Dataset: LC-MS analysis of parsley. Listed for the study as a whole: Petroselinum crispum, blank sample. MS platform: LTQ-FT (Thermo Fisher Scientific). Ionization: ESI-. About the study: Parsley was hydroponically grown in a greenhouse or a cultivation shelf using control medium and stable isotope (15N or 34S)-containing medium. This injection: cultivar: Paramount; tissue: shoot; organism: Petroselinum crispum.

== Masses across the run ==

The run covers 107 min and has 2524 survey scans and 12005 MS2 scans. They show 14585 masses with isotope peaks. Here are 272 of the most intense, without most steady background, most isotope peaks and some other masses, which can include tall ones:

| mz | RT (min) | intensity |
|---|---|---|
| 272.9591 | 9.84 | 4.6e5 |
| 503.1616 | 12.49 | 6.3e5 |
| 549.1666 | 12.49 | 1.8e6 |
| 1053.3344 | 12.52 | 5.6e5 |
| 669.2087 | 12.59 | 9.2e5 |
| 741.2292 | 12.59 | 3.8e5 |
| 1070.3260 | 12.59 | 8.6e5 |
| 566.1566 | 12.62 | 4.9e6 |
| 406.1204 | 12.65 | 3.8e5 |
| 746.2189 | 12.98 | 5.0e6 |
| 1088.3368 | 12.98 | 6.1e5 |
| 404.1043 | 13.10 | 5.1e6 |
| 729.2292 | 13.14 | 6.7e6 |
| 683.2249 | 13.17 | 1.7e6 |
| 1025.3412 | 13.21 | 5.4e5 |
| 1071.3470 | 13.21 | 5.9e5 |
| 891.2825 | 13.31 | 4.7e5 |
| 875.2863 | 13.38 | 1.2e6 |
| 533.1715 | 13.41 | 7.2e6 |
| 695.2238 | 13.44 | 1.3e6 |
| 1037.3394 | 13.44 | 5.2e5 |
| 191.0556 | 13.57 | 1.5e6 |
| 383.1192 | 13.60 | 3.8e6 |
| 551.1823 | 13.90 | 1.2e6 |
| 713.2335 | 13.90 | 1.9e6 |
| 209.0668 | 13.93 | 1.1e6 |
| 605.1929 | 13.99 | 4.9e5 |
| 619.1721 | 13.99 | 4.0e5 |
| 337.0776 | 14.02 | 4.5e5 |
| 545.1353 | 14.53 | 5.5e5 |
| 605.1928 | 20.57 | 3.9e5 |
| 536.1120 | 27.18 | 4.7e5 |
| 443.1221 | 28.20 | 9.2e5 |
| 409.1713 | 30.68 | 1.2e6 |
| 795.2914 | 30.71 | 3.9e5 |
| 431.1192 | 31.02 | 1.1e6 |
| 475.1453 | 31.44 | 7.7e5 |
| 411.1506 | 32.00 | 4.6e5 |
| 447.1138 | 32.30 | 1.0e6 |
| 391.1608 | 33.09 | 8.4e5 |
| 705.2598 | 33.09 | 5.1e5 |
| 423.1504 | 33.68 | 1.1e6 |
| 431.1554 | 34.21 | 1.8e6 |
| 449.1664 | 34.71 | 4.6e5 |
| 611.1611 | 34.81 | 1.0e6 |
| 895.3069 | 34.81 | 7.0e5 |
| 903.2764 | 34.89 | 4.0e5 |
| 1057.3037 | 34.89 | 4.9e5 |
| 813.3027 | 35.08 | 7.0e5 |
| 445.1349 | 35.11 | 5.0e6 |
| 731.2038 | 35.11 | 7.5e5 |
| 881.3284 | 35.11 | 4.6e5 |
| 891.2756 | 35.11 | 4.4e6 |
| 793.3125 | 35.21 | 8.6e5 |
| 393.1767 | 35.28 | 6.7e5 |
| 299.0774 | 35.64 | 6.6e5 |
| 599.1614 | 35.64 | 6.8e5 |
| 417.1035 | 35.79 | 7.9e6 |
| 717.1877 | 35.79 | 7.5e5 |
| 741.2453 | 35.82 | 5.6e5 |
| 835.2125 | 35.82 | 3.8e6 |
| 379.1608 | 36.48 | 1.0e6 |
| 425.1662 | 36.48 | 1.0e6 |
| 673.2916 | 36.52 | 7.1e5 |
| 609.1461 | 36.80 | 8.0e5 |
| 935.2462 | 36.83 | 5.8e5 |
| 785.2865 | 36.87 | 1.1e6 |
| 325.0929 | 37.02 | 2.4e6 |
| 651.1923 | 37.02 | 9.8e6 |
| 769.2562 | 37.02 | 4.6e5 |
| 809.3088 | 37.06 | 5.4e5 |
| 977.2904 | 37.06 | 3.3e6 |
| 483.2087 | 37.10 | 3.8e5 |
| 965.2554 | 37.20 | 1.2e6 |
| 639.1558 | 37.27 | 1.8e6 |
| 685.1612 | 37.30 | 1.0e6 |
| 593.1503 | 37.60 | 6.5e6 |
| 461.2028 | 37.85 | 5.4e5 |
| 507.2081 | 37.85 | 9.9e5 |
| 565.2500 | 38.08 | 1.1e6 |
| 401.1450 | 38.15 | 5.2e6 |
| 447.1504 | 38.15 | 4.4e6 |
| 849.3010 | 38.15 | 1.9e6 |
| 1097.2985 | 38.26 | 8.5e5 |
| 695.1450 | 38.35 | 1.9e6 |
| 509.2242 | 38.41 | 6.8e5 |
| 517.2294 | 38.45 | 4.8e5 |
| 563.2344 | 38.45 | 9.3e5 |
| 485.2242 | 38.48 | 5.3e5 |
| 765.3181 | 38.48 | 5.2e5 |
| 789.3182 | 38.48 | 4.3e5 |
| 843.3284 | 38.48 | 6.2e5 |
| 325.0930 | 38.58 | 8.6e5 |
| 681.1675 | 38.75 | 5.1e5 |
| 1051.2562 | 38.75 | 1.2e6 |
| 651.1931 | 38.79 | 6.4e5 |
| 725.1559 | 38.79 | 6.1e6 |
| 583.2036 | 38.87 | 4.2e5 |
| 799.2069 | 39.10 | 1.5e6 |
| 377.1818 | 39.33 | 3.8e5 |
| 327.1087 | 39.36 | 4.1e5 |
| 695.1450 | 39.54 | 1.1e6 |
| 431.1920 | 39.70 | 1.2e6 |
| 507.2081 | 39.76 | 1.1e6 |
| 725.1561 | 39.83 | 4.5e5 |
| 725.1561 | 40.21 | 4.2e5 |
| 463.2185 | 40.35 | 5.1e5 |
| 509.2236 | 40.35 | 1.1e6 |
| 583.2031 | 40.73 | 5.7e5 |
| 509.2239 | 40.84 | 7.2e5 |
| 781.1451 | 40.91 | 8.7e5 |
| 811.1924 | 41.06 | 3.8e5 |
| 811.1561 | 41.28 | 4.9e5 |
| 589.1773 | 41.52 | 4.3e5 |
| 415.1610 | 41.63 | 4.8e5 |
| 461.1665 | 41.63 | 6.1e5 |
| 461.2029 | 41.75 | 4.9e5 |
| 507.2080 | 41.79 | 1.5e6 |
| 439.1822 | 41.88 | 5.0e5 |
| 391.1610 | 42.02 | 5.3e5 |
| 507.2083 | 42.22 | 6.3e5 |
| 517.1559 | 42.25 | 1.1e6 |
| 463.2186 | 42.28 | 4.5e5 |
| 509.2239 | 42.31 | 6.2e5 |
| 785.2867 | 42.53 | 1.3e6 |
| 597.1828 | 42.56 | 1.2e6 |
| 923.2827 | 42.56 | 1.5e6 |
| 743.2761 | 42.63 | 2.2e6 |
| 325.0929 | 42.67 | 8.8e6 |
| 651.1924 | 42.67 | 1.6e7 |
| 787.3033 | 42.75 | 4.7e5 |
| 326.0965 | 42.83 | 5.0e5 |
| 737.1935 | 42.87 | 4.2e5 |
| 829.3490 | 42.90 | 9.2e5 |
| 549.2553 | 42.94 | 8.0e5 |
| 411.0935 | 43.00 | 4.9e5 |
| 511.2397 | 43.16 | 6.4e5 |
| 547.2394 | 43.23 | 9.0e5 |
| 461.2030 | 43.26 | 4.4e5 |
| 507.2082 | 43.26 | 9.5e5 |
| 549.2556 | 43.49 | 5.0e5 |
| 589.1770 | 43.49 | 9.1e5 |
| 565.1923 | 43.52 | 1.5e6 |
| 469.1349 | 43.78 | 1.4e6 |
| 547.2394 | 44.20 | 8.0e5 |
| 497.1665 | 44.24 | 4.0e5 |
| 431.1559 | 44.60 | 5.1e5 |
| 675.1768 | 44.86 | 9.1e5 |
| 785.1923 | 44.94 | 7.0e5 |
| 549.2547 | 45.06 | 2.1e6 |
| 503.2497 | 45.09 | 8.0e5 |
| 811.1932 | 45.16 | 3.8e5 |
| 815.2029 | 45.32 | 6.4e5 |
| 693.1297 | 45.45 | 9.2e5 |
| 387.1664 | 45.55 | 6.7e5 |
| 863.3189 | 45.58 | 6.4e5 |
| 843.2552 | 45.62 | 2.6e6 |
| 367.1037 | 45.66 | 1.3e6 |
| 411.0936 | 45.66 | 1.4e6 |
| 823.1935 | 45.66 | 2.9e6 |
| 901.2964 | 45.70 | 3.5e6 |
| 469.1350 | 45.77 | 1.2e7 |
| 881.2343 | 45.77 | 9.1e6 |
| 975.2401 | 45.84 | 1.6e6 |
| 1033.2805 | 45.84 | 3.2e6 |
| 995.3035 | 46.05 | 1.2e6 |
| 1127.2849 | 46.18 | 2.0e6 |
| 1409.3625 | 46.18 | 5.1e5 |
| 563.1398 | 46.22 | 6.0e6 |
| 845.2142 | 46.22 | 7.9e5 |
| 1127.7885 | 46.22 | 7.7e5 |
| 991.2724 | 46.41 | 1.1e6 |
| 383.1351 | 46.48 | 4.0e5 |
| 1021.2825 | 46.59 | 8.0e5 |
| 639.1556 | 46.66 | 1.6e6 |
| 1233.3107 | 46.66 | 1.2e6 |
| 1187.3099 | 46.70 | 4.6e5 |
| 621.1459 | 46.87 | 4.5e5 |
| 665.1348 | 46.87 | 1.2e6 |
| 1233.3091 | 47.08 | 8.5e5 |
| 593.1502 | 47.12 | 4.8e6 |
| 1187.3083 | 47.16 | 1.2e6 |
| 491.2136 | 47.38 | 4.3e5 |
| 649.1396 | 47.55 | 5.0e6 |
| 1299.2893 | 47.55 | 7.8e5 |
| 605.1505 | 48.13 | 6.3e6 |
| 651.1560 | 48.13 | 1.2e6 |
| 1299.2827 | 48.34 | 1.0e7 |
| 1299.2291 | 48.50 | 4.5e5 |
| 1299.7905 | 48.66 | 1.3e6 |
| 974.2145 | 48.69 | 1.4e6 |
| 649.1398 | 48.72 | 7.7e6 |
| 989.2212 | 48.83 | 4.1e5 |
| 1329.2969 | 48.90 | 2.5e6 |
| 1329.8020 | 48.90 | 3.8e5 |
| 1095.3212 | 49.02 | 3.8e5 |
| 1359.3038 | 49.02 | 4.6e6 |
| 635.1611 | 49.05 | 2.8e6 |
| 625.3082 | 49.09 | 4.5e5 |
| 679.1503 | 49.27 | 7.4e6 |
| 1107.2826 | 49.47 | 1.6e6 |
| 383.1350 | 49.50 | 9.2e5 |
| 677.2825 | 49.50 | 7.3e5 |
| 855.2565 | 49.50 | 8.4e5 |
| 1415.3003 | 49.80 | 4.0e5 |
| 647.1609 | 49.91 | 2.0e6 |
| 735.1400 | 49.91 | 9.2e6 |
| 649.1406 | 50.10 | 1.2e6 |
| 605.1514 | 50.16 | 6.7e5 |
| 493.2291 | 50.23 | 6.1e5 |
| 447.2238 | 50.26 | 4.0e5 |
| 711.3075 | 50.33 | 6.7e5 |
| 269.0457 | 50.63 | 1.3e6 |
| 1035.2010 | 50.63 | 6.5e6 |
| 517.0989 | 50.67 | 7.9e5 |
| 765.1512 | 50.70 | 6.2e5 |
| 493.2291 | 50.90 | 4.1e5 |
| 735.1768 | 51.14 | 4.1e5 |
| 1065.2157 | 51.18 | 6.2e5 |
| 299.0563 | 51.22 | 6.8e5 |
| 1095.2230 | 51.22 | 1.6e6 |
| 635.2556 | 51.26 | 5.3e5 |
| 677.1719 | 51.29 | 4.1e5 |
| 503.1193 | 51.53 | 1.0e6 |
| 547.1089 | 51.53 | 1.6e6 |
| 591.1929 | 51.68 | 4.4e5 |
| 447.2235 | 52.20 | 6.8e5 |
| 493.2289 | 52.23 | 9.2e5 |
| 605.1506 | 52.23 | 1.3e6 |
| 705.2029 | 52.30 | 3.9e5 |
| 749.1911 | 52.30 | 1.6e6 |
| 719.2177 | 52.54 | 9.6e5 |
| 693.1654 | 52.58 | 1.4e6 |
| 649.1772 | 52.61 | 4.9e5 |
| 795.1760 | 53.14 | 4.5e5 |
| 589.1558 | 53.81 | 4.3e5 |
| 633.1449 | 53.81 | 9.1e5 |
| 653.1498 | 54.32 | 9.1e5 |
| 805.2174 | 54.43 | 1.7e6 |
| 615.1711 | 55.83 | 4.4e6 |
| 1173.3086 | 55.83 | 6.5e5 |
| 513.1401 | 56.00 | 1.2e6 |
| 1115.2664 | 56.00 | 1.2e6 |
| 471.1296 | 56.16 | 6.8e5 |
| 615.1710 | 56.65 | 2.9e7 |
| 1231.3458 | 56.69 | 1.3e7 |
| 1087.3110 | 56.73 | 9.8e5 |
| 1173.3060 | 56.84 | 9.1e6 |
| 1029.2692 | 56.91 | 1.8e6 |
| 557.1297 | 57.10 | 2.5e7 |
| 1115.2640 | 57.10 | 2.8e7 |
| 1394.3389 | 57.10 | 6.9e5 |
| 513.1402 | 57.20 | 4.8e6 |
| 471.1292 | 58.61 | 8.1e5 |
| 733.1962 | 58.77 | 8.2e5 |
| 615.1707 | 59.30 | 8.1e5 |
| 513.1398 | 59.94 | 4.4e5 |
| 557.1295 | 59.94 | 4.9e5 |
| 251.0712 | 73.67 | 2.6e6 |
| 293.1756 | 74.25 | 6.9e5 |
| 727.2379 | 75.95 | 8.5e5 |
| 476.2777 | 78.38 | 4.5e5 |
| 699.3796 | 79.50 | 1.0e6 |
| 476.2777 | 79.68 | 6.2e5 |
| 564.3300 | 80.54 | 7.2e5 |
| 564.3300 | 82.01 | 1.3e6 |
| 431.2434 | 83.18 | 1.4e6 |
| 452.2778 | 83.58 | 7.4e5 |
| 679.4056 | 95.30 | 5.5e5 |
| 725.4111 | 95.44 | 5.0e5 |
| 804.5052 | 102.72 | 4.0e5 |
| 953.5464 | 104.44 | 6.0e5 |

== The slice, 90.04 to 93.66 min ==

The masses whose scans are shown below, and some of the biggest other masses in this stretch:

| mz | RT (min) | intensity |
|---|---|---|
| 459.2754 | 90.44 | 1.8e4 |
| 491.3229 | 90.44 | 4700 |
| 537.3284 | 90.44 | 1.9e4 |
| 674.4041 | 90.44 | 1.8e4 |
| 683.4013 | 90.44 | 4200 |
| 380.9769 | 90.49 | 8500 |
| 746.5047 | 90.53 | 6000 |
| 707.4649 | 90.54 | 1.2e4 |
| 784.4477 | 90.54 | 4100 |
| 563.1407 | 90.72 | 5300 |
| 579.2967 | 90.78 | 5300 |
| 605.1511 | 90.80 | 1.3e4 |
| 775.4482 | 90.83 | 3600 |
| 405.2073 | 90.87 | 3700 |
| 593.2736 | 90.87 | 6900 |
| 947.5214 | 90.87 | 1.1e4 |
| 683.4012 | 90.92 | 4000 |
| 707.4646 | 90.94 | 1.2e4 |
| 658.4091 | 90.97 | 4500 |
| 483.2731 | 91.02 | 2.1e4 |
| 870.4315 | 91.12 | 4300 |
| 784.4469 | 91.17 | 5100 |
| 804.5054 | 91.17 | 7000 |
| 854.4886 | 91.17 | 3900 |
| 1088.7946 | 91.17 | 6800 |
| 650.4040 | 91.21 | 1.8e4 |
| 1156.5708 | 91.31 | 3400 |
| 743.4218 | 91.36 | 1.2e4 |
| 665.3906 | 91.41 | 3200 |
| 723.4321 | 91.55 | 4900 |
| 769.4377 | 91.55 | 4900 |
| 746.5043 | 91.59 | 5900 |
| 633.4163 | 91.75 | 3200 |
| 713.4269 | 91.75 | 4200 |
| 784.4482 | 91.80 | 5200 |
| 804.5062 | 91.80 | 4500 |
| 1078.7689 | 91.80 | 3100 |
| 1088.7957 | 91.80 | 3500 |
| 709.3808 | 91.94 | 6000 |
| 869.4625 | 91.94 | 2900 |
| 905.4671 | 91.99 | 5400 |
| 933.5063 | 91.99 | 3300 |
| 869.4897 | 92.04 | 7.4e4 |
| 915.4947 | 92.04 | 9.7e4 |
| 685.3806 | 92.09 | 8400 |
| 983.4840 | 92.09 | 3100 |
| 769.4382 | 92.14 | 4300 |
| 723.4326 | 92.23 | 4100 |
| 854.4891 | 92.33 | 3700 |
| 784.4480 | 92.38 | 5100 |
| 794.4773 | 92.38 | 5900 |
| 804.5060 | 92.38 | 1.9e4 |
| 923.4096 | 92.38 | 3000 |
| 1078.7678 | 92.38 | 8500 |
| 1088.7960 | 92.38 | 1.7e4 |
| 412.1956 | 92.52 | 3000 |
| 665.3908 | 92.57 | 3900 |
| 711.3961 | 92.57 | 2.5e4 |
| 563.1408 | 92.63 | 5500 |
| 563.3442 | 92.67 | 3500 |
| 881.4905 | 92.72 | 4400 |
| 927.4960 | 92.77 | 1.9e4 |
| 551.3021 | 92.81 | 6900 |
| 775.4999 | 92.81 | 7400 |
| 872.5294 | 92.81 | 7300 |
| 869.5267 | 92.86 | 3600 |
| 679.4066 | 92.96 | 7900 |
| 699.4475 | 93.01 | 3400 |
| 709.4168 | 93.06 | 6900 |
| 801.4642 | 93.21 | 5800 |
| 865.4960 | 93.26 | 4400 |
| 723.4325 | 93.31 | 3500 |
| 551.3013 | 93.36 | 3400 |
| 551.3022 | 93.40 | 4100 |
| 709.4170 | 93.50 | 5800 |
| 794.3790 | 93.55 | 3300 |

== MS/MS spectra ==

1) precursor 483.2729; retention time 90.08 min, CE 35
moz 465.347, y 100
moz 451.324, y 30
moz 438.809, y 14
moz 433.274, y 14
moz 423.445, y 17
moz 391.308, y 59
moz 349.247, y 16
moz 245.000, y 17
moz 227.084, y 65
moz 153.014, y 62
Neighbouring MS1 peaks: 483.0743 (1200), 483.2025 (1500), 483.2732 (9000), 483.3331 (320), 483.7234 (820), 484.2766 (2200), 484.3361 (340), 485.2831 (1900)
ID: Best ion formula, uncertain: C22H44O9P-. Some main peaks are unassigned, so the spectrum may be mixed.

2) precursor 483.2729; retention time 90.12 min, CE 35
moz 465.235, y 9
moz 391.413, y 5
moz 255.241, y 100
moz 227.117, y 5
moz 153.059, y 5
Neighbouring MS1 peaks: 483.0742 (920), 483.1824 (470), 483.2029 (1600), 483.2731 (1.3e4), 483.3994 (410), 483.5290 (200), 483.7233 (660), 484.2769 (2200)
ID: Best ion formula, uncertain: C22H44O9P-. This scan alone may not settle the call. Some main peaks are unassigned, so the spectrum may be mixed.

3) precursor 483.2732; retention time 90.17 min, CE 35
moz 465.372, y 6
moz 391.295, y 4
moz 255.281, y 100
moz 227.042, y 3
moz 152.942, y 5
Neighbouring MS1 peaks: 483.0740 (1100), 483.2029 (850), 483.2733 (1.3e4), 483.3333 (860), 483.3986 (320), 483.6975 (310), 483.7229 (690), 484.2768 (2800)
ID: Best ion formula, uncertain: C22H44O9P-. This scan alone may not settle the call. Some main peaks are unassigned, so the spectrum may be mixed.

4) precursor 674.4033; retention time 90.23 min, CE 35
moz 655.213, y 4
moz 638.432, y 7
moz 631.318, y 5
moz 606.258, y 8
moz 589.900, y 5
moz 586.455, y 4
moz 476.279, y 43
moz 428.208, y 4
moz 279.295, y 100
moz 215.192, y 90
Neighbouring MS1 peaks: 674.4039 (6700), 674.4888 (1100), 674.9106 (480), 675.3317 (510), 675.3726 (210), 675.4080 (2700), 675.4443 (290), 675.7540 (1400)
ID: Best ion formula, uncertain: C34H61NO10P-. Estimated probability 0.54.

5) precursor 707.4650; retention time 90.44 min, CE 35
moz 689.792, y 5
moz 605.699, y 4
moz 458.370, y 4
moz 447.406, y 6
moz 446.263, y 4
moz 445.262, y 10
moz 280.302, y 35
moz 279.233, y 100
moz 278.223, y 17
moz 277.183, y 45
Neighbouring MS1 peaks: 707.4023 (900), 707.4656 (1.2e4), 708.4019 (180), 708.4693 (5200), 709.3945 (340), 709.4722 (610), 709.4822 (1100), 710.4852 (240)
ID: [M-H]- of C40H69O8P; probably CCC=CCC=CCC=CCCCCCCCC(=O)OC(COC(=O)CCCCCCCC=CCC=CCCCCC)COP(=O)(O)OC or a near isomer.

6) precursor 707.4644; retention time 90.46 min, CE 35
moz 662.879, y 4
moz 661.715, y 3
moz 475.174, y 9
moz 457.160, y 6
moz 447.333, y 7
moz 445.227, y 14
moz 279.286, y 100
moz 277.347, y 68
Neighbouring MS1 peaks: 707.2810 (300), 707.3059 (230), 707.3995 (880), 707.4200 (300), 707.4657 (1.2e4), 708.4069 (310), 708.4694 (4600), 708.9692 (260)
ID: Best ion formula, uncertain: C40H68O8P-. This scan alone may not settle the call. Some main peaks are unassigned, so the spectrum may be mixed.

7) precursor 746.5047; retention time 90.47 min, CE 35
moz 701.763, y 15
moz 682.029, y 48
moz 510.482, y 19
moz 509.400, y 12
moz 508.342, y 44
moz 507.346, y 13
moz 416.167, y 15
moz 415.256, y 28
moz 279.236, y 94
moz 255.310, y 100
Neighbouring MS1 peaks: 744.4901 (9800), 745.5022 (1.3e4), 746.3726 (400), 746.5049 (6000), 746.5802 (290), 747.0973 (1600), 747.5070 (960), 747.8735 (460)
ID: Best ion formula, uncertain: C40H74O10P-. The selected precursor is its M+1 isotope peak.

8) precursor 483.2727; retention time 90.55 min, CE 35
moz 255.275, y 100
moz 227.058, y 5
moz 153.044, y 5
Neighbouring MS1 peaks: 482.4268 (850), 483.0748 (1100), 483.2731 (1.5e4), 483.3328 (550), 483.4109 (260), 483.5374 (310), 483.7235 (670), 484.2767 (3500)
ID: Best ion formula, uncertain: C22H44O9P-. This scan alone may not settle the call. Some main peaks are unassigned, so the spectrum may be mixed.

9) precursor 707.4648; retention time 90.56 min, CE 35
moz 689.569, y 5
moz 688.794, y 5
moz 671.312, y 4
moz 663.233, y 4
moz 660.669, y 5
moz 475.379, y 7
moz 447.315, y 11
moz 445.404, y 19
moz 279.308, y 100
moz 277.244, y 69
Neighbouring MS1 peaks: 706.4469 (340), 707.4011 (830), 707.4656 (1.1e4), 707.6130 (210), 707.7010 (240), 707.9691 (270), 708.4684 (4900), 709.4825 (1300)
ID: Best ion formula, uncertain: C40H68O8P-. This scan alone may not settle the call.

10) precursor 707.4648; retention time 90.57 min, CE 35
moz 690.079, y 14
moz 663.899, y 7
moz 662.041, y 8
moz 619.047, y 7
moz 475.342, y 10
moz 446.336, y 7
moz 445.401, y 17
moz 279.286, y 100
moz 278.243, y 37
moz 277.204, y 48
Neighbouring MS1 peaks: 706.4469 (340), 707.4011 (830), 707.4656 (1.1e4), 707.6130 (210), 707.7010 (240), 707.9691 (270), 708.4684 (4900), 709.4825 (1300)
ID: Best ion formula, uncertain: C40H68O8P-. This scan alone may not settle the call. Some main peaks are unassigned, so the spectrum may be mixed.

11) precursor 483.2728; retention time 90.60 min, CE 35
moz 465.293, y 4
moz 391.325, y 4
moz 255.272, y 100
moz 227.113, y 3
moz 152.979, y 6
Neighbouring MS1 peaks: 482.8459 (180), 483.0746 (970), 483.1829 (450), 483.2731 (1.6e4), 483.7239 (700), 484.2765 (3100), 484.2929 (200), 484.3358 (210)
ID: Best ion formula, uncertain: C22H44O9P-. This scan alone may not settle the call. Some main peaks are unassigned, so the spectrum may be mixed.

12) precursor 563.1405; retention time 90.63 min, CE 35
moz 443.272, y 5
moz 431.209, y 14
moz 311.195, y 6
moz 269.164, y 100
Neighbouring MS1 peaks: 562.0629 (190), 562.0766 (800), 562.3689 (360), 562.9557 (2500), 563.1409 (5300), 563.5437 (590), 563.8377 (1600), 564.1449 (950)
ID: The ion is C26H27O14-. This scan alone may not settle the call. Some main peaks are unassigned, so the spectrum may be mixed.

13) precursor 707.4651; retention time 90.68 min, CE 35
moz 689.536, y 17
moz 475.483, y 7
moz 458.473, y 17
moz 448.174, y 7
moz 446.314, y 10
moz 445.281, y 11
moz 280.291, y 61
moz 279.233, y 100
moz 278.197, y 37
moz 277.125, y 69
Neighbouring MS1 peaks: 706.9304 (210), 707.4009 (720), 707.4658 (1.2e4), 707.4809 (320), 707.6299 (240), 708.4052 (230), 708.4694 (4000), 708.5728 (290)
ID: Tentatively CCC=CCC=CCC=CCCCCCCCC(=O)OC(COC(=O)CCCCCCCC=CCC=CCCCCC)COP(=O)(O)OC or a related isomer (C40H69O8P, [M-H]-). Estimated probability 0.57.

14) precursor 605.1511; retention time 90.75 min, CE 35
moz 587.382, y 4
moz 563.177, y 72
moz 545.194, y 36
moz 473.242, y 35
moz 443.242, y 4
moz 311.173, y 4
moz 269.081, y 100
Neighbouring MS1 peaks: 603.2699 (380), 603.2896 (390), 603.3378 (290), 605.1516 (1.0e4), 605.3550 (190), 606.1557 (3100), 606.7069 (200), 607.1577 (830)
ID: Best ion formula, uncertain: C28H29O15-. This scan alone may not settle the call. Some main peaks are unassigned, so the spectrum may be mixed.

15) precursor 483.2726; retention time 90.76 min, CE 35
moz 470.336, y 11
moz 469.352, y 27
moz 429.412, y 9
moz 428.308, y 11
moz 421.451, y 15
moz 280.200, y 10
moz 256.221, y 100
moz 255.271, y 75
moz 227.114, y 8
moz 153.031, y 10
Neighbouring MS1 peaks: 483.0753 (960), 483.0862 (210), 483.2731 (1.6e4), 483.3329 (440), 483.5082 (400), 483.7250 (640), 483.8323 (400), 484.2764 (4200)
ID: Best ion formula, uncertain: C22H44O9P-. This scan alone may not settle the call.

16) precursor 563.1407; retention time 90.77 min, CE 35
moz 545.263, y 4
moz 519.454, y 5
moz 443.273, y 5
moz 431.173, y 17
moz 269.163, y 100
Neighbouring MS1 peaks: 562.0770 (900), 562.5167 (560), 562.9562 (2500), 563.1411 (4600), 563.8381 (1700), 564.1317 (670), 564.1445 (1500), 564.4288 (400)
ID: Best ion formula, uncertain: C26H27O14-. This scan alone may not settle the call. Some main peaks are unassigned, so the spectrum may be mixed. The spectrum may be mixed.

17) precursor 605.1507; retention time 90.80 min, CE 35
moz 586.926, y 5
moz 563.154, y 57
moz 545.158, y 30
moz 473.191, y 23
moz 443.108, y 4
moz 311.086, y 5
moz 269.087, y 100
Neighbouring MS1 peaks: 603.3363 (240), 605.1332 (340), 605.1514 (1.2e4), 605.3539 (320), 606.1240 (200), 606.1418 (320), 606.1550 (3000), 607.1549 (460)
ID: Best ion formula, uncertain: C28H29O15-. This scan alone may not settle the call. Some main peaks are unassigned, so the spectrum may be mixed.

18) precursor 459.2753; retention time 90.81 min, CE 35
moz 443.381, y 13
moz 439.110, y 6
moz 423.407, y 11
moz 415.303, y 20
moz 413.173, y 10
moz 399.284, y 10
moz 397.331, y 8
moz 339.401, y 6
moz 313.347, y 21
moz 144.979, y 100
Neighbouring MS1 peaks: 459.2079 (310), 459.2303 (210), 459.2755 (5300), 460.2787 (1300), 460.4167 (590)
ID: Ranked ion formulas (unconfirmed): C27H39O6-, score 0.22.

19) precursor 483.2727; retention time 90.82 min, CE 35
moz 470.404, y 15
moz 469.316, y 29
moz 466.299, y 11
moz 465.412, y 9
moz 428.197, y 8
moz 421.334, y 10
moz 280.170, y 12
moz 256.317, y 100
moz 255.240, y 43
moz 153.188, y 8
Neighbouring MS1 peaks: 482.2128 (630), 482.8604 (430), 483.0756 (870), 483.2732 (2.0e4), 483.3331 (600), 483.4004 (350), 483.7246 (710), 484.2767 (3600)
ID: Best ion formula, uncertain: C22H44O9P-. This scan alone may not settle the call. Some main peaks are unassigned, so the spectrum may be mixed.

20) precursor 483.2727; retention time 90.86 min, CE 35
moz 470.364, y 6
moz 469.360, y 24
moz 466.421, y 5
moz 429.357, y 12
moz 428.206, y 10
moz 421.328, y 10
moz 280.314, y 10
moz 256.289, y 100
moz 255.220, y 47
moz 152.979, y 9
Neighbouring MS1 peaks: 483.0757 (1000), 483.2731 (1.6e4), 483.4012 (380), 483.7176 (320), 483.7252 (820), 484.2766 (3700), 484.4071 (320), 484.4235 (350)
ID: Best ion formula, uncertain: C22H44O9P-. This scan alone may not settle the call. Some main peaks are unassigned, so the spectrum may be mixed.

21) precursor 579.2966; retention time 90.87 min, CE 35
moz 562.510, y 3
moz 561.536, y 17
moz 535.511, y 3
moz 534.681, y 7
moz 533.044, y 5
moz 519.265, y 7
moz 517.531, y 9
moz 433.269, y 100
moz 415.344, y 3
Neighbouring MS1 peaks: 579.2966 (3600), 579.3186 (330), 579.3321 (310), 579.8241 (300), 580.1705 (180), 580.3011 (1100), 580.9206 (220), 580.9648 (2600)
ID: Ranked ion formulas (unconfirmed): C33H41F2N4OS-, score 0.11.

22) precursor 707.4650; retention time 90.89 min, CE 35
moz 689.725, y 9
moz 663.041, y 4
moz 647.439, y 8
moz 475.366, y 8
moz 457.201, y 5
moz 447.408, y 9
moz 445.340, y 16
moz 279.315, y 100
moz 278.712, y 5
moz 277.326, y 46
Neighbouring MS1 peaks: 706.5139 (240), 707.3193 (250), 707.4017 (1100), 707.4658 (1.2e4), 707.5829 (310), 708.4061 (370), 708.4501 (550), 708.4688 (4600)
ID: Best ion formula, uncertain: C38H69NaO8P-. Another ion of the same compound would help confirm this. Some main peaks are unassigned, so the spectrum may be mixed.

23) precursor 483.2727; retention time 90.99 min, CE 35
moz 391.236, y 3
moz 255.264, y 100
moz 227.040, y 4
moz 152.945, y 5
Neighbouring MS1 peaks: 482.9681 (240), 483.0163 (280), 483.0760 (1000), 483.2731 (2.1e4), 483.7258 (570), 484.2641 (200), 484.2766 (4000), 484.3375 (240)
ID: Best ion formula, uncertain: C22H44O9P-. Some main peaks are unassigned, so the spectrum may be mixed.

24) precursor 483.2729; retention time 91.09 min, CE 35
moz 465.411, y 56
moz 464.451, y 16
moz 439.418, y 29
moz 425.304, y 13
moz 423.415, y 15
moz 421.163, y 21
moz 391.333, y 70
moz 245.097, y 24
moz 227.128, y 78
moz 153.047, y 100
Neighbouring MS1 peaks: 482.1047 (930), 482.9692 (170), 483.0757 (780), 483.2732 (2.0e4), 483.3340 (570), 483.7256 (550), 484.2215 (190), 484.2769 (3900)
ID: Best ion formula, uncertain: C22H44O9P-. Some main peaks are unassigned, so the spectrum may be mixed.

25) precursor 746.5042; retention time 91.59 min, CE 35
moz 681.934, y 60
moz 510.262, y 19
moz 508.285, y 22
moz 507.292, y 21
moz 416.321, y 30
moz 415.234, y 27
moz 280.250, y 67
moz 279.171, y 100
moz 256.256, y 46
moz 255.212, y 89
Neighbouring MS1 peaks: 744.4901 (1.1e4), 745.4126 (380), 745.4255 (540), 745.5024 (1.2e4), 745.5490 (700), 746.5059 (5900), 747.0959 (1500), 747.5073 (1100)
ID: Best ion formula, uncertain: C40H74O10P-. The selected precursor is its M+1 isotope peak.

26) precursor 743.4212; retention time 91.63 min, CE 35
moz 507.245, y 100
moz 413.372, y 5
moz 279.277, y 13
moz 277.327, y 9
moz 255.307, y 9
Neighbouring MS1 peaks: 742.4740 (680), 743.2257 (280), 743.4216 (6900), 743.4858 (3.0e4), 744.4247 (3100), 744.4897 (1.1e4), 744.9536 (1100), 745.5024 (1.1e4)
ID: Unknown. The spectrum may be mixed.

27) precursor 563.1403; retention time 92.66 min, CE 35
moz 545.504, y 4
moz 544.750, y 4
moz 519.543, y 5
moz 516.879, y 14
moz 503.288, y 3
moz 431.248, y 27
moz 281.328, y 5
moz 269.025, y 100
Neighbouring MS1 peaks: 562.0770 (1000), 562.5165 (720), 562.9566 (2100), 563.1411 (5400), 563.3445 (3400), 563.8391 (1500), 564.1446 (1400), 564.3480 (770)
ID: Best ion formula, uncertain: C26H27O14-. Estimated probability 0.89. The spectrum may be mixed.

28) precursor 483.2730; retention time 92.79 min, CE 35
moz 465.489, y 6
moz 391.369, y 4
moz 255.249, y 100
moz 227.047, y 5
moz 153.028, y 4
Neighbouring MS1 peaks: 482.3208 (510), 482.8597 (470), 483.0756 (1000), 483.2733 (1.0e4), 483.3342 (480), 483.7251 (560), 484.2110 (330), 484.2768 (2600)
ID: Best ion formula, uncertain: C22H44O9P-. This scan alone may not settle the call. Some main peaks are unassigned, so the spectrum may be mixed.

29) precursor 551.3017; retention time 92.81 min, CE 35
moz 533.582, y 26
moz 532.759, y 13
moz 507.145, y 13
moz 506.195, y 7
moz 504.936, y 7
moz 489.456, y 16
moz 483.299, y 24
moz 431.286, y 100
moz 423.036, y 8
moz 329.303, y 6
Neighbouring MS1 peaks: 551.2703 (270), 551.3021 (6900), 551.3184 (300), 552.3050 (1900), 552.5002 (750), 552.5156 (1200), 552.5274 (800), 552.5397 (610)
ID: Ranked ion formulas (unconfirmed): C27H44N4O6P-, score 0.26.

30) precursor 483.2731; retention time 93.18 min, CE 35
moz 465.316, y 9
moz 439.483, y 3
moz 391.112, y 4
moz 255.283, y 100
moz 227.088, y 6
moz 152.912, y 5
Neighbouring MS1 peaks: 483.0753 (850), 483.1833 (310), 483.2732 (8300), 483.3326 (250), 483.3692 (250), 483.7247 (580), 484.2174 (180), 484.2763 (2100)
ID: Best ion formula, uncertain: C22H44O9P-. Some main peaks are unassigned, so the spectrum may be mixed.

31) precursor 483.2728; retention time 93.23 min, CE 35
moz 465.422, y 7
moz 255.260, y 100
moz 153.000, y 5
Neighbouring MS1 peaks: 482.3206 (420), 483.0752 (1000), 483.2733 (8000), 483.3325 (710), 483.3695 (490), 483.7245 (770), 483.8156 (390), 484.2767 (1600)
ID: Best ion formula, uncertain: C22H44O9P-. This scan alone may not settle the call. Some main peaks are unassigned, so the spectrum may be mixed.

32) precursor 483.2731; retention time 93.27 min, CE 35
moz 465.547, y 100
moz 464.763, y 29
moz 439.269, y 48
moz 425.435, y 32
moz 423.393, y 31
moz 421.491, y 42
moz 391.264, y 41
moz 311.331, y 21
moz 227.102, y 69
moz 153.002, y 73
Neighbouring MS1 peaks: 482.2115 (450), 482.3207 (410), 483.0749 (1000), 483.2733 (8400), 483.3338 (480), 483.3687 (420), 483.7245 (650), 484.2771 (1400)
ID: Best ion formula, uncertain: C22H44O9P-. This scan alone may not settle the call. Some main peaks are unassigned, so the spectrum may be mixed.

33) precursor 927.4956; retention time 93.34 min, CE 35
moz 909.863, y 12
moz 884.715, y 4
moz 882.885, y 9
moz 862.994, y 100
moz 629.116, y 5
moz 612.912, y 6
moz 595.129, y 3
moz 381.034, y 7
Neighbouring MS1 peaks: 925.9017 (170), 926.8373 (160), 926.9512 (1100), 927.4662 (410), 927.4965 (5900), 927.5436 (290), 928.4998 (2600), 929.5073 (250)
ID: Best ion formula, uncertain: C47H75O18-. This scan alone may not settle the call. Some main peaks are unassigned, so the spectrum may be mixed.

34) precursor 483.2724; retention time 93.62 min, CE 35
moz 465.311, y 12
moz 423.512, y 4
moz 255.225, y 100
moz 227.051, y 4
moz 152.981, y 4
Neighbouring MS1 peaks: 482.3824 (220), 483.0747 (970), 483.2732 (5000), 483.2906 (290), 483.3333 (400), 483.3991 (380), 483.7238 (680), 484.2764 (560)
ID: A weak lead: LPG 16:0, C22H45O9P, [M-H]-. This scan alone may not settle the call. Estimated probability 0.69.

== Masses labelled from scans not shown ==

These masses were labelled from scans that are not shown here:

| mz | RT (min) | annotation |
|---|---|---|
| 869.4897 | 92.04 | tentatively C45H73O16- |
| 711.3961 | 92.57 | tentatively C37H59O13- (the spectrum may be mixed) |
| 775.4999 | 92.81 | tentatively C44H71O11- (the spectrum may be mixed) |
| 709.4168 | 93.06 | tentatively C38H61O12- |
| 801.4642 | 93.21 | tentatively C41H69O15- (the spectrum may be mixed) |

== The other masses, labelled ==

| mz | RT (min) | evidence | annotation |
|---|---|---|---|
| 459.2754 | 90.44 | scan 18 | unknown |
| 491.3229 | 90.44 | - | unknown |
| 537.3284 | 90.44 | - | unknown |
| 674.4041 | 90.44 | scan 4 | tentatively C34H61NO10P- |
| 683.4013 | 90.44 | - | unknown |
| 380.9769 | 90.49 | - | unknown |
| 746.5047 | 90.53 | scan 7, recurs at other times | perhaps an isotope peak of C40H74O10P- (perhaps background, or a peak's tail) |
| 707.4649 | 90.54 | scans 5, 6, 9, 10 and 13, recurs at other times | likely CCC=CCC=CCC=CCCCCCCCC(=O)OC(COC(=O)CCCCCCCC=CCC=CCCCCC)COP(=O)(O)OC or an isomer, C40H69O8P [M-H]- (perhaps background, or a peak's tail) |
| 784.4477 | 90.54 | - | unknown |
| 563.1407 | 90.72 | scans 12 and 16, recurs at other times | probably C26H27O14- (the spectrum may be mixed) (perhaps background, or a peak's tail) |
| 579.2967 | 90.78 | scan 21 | unknown |
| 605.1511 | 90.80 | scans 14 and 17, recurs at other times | tentatively C28H29O15- (the spectrum may be mixed) (perhaps background, or a peak's tail) |
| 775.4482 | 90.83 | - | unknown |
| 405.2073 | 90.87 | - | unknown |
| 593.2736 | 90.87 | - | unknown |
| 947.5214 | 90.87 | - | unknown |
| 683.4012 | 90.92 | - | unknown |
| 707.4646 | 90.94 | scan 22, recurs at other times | tentatively C38H69NaO8P- (the spectrum may be mixed) (perhaps background, or a peak's tail) |
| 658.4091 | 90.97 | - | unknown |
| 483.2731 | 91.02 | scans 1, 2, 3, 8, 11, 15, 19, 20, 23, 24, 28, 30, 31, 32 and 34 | tentatively LPG 16:0, C22H45O9P [M-H]- |
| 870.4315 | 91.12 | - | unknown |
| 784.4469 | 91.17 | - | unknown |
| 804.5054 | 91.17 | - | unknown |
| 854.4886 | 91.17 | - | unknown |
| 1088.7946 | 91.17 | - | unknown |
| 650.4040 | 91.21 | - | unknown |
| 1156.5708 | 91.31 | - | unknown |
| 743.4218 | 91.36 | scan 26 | unknown |
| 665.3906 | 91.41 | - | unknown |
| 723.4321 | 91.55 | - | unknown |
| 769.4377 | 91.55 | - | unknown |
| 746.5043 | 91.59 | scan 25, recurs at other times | perhaps an isotope peak of C40H74O10P- (perhaps background, or a peak's tail) |
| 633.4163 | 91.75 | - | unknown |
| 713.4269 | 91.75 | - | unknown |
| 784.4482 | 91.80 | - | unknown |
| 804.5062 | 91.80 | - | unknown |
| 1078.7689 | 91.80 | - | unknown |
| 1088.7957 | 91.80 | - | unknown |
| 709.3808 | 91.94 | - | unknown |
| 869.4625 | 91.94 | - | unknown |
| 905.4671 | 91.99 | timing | probably [M+Cl]- of the molecule that gives 869.4897 (tentatively C45H74O16) |
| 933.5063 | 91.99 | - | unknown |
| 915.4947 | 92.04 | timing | probably [M+HCOO]- of the molecule that gives 869.4897 (tentatively C45H74O16) |
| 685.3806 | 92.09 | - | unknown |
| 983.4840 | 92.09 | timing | probably [M+CF3COO]- of the molecule that gives 869.4897 (tentatively C45H74O16) |
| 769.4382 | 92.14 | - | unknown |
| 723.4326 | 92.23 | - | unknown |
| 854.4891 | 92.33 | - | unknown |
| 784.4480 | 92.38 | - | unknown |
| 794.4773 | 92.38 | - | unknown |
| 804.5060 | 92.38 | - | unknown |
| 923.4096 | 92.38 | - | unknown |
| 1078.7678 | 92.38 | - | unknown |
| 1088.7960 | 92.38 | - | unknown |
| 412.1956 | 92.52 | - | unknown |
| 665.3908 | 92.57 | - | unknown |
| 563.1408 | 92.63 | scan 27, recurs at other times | tentatively C26H27O14- (the spectrum may be mixed) (perhaps background, or a peak's tail) |
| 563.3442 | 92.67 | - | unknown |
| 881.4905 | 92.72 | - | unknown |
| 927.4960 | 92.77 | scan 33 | tentatively C47H75O18- (the spectrum may be mixed) |
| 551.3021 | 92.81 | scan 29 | unknown |
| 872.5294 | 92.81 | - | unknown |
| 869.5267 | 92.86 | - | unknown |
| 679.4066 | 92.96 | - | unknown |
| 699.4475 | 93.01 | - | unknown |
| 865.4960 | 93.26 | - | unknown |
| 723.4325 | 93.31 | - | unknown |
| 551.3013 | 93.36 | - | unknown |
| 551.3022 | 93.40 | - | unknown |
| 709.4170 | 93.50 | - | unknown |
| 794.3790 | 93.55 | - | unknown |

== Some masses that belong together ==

- At 92.04 min, 4 masses probably come from one molecule, C45H74O16: 869.4897 [M-H]-, 915.4947 [M+HCOO]-, 905.4671 [M+Cl]- and 983.4840 [M+CF3COO]-.